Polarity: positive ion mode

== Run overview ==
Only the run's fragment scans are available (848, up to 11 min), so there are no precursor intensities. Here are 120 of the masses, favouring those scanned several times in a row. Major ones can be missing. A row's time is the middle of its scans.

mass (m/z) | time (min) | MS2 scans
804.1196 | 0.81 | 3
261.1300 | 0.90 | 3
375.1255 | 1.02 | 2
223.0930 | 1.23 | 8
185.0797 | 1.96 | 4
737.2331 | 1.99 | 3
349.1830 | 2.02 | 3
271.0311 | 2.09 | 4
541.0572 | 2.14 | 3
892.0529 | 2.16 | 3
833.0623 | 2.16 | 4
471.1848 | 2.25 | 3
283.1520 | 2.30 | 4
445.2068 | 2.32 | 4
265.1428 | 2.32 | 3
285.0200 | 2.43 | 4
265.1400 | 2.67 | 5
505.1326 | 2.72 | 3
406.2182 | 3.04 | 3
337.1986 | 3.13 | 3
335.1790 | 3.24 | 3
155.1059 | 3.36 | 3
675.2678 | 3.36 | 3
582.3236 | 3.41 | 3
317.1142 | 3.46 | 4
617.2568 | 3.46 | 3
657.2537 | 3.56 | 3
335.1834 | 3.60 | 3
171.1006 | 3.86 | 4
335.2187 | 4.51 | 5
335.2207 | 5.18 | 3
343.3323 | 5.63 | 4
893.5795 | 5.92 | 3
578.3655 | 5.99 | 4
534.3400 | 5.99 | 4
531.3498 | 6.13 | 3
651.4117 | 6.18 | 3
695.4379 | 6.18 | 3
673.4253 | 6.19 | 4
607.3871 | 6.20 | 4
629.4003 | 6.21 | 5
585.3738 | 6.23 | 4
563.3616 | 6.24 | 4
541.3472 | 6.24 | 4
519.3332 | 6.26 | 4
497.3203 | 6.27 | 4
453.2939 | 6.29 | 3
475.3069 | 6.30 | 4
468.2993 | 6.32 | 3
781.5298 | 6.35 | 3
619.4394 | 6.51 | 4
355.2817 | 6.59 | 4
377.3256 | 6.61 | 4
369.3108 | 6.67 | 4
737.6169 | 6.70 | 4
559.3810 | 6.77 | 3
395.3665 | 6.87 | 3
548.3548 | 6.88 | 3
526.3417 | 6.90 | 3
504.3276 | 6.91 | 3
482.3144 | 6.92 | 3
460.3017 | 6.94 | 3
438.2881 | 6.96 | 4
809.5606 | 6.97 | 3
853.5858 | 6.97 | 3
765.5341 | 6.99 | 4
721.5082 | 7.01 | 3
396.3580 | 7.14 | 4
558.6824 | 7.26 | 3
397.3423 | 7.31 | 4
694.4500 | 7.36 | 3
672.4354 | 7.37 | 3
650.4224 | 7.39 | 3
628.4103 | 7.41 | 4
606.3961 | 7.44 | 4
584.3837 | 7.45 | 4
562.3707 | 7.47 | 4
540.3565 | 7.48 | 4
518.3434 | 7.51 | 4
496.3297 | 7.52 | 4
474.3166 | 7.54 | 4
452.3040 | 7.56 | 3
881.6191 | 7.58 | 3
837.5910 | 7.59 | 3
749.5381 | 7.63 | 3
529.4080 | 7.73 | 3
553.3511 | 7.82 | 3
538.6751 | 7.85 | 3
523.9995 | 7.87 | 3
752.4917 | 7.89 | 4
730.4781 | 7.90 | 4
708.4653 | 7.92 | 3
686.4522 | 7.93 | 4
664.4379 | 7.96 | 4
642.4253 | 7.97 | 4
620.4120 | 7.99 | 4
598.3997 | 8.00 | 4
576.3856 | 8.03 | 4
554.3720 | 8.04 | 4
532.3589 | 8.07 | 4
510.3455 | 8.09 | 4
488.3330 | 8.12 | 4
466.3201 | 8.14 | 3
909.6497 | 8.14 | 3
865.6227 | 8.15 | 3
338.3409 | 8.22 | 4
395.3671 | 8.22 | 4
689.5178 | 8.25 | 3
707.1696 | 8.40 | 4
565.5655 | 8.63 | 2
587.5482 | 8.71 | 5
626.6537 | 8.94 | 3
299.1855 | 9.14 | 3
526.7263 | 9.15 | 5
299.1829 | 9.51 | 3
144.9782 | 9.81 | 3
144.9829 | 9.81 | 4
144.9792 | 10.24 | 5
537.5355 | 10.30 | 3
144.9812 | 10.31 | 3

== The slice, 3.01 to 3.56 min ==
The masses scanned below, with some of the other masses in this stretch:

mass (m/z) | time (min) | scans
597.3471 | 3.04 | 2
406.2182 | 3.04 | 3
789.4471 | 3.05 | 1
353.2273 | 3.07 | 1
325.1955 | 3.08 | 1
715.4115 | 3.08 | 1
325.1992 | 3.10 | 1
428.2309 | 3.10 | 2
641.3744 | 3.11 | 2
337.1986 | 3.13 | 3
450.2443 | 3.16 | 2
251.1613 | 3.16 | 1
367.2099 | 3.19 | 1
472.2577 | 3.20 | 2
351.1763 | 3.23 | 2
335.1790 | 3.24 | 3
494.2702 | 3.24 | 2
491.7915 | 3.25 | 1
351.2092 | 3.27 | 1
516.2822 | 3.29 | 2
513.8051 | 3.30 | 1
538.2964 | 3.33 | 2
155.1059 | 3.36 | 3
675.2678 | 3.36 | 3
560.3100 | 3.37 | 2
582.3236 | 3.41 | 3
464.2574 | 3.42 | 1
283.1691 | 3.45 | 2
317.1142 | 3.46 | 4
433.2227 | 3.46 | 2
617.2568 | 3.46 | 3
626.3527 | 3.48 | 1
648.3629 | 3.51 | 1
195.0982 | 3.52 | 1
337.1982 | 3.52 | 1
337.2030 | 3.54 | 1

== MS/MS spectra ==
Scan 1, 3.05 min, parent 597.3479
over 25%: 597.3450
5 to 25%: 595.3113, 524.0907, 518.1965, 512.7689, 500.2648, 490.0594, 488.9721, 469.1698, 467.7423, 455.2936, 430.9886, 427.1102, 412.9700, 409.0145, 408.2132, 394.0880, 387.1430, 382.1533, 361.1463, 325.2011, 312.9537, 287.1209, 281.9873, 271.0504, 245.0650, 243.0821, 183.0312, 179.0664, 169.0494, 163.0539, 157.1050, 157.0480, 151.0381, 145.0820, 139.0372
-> Ion formula probably C26H54NaO13+. This ion alone may not settle the call.

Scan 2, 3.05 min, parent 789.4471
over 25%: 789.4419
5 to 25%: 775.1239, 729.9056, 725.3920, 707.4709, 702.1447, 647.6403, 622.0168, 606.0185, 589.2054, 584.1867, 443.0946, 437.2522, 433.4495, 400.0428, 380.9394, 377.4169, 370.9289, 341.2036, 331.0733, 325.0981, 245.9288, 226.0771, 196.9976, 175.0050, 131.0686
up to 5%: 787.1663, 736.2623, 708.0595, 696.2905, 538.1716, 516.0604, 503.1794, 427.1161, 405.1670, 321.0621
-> Ion formula probably C34H70NaO18+. This ion alone may not settle the call.

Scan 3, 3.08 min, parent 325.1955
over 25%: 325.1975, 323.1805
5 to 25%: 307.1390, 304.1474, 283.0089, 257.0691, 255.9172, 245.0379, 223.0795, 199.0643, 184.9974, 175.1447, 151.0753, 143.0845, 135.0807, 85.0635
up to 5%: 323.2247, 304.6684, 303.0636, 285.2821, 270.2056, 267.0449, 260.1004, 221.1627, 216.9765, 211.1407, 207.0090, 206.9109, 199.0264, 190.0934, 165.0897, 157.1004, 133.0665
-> Fragments with one fitting formula: 143.0845 C11H11+, 135.0807 C9H11O+. No confident formula. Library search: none.

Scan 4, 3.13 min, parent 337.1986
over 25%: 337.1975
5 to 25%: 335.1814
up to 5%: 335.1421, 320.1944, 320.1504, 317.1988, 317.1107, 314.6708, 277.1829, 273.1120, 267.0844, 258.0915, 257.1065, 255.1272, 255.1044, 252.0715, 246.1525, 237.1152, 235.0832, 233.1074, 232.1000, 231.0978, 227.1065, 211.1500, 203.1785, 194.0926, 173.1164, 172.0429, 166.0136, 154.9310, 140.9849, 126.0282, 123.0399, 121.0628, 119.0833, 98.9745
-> Ion formula probably C17H30NaO5+. The call may need more than this one scan.

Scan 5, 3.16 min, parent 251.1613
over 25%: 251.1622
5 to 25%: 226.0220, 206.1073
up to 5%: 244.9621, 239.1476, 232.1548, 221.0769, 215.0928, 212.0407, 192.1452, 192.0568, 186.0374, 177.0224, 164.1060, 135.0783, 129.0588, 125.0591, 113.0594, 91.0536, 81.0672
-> Ion formula probably C13H24NaO3+. A better scan would help confirm this.

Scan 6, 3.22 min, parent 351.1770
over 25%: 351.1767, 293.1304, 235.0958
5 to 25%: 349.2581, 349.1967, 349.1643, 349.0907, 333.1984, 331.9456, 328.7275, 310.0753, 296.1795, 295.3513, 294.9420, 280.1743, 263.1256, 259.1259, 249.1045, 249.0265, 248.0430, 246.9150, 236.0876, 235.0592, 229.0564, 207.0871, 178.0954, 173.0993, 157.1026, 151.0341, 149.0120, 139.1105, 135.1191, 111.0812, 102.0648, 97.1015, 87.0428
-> Ion formula probably C17H28NaO6+. A better scan would help confirm this.

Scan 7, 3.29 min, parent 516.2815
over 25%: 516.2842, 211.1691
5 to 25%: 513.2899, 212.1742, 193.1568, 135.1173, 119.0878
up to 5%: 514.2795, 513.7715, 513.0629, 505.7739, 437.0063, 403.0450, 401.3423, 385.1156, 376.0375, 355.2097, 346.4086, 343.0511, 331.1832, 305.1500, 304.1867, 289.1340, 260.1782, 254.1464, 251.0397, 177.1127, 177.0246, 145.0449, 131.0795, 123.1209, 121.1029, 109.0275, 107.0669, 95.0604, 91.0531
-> Ion formula probably C22H46NO10S+. A better scan would help confirm this.

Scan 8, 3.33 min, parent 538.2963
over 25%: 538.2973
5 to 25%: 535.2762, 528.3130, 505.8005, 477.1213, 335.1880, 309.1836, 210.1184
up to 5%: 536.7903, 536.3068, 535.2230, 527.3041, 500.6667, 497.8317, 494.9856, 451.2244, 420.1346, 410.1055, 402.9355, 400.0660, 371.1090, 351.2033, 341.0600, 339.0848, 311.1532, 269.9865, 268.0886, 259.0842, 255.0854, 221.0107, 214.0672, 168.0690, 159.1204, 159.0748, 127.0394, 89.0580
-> Ion formula probably C26H45NNaO9+. This ion alone may not settle the call.

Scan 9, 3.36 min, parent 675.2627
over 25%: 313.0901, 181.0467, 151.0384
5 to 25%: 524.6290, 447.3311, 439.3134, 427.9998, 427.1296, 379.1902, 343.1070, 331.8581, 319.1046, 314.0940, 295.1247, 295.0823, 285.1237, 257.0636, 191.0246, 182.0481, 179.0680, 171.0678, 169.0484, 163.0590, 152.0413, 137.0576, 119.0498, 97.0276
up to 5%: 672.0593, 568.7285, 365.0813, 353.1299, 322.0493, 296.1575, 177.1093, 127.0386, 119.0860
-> Ion formula probably C32H44NaO14+. Confidence 0.65.
Assigned peaks:
- m/z 379.1902 C24H27O4+
- m/z 365.0813 C24H13O4+
- m/z 285.1237 C19H18NaO+
- m/z 257.0636 C9H14NaO7+
- m/z 181.0467 C7H10NaO4+
- m/z 179.0680 C8H12NaO3+
- m/z 169.0484 C8H9O4+
- m/z 163.0590 C6H11O5+
- m/z 151.0384 C8H7O3+
- m/z 137.0576 C6H10NaO2+
- m/z 127.0386 C6H7O3+
- m/z 119.0860 C9H11+
- m/z 119.0498 C8H7O+
- m/z 97.0276 C5H5O2+

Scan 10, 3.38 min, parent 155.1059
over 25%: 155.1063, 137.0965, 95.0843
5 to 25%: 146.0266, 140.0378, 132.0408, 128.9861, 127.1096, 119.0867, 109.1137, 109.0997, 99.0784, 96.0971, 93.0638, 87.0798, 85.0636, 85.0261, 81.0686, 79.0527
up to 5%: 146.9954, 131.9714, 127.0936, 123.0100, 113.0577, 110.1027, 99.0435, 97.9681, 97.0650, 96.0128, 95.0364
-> Ion formula probably C9H15O2+.

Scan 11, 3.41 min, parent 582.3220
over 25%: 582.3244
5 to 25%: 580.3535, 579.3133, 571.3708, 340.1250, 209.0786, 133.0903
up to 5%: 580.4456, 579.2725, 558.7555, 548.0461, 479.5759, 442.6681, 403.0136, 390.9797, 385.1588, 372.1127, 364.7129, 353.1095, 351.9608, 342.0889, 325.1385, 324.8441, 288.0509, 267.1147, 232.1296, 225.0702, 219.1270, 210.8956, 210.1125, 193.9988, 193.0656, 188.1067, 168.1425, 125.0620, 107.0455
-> Ion formula probably C28H49NNaO10+. This ion alone may not settle the call.

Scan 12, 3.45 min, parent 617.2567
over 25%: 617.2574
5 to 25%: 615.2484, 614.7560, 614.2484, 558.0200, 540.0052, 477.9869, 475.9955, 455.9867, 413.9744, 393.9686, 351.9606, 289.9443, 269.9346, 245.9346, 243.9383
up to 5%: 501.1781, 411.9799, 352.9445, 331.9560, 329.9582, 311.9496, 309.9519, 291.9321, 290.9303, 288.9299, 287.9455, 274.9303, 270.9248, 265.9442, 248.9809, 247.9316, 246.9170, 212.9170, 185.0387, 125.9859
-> Ion formula probably C30H42NaO12+. A better scan would help confirm this.

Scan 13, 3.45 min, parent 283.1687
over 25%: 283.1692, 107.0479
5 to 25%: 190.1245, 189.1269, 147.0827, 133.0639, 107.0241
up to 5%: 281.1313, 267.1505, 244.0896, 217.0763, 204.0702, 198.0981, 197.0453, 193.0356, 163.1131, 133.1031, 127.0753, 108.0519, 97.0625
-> Composition C19H23O2+; not identified further. A better scan would help confirm this.

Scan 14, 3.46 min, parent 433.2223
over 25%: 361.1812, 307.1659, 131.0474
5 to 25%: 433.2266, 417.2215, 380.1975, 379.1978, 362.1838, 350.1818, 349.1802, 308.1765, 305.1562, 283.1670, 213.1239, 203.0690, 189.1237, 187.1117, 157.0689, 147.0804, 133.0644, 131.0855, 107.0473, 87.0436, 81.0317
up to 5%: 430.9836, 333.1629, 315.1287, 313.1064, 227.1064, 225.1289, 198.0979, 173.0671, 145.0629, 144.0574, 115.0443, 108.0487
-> Ion formula probably C24H33O7+. A better scan would help confirm this. Some main peaks are unassigned, so the spectrum may be mixed.

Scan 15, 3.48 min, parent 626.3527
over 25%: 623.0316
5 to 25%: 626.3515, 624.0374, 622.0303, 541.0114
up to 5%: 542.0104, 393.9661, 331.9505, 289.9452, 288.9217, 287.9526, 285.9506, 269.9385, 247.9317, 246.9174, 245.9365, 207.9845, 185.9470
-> Ion formula probably C30H53NNaO11+. This ion alone may not settle the call. Some main peaks are unassigned, so the spectrum may be mixed.

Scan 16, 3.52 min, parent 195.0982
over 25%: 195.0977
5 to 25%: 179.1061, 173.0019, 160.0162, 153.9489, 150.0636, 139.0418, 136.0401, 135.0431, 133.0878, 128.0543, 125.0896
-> Ion formula probably C9H16NaO3+. A better scan would help confirm this.

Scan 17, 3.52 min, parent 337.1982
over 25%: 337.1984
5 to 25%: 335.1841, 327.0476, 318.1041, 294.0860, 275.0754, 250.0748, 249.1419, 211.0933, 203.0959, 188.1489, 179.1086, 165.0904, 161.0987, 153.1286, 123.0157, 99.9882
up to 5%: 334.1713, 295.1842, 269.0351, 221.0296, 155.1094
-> Ion formula probably C15H25N6O3+. A better scan would help confirm this.

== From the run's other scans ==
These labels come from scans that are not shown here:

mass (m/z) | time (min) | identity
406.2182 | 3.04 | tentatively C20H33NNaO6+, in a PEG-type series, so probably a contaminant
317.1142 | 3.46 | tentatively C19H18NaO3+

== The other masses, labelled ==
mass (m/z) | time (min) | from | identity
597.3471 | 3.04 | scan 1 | tentatively C26H54NaO13+
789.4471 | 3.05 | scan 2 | tentatively C34H70NaO18+
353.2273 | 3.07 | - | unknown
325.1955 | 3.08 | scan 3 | unknown
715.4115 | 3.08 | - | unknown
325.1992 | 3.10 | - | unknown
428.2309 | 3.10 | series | probably a PEG-type polymer or detergent, in a series with steps of C2H4O
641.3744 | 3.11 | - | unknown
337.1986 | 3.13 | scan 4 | tentatively C17H30NaO5+
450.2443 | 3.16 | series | probably a PEG-type polymer or detergent, in a series with steps of C2H4O
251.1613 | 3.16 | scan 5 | tentatively C13H24NaO3+
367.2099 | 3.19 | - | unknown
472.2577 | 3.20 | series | probably a PEG-type polymer or detergent, in a series with steps of C2H4O
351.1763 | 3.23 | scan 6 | tentatively C17H28NaO6+
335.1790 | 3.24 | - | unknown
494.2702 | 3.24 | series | probably a PEG-type polymer or detergent, in a series with steps of C2H4O
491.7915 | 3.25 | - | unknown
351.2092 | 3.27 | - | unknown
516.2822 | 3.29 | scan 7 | tentatively C22H46NO10S+, in a PEG-type series, so probably a contaminant
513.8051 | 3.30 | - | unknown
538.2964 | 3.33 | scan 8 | tentatively C26H45NNaO9+, in a PEG-type series, so probably a contaminant
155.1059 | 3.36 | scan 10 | tentatively C9H15O2+
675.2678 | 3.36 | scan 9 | tentatively C32H44NaO14+
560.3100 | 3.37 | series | probably a PEG-type polymer or detergent, in a series with steps of C2H4O
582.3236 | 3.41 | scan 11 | tentatively C28H49NNaO10+, in a PEG-type series, so probably a contaminant
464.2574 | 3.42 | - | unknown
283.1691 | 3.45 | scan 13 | probably C19H23O2+
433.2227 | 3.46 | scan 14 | tentatively C24H33O7+ (the spectrum may be mixed)
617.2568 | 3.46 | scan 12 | tentatively C30H42NaO12+
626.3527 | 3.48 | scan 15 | tentatively C30H53NNaO11+ (the spectrum may be mixed)
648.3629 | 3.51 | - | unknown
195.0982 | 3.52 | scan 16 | tentatively C9H16NaO3+
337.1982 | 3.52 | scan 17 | tentatively C15H25N6O3+
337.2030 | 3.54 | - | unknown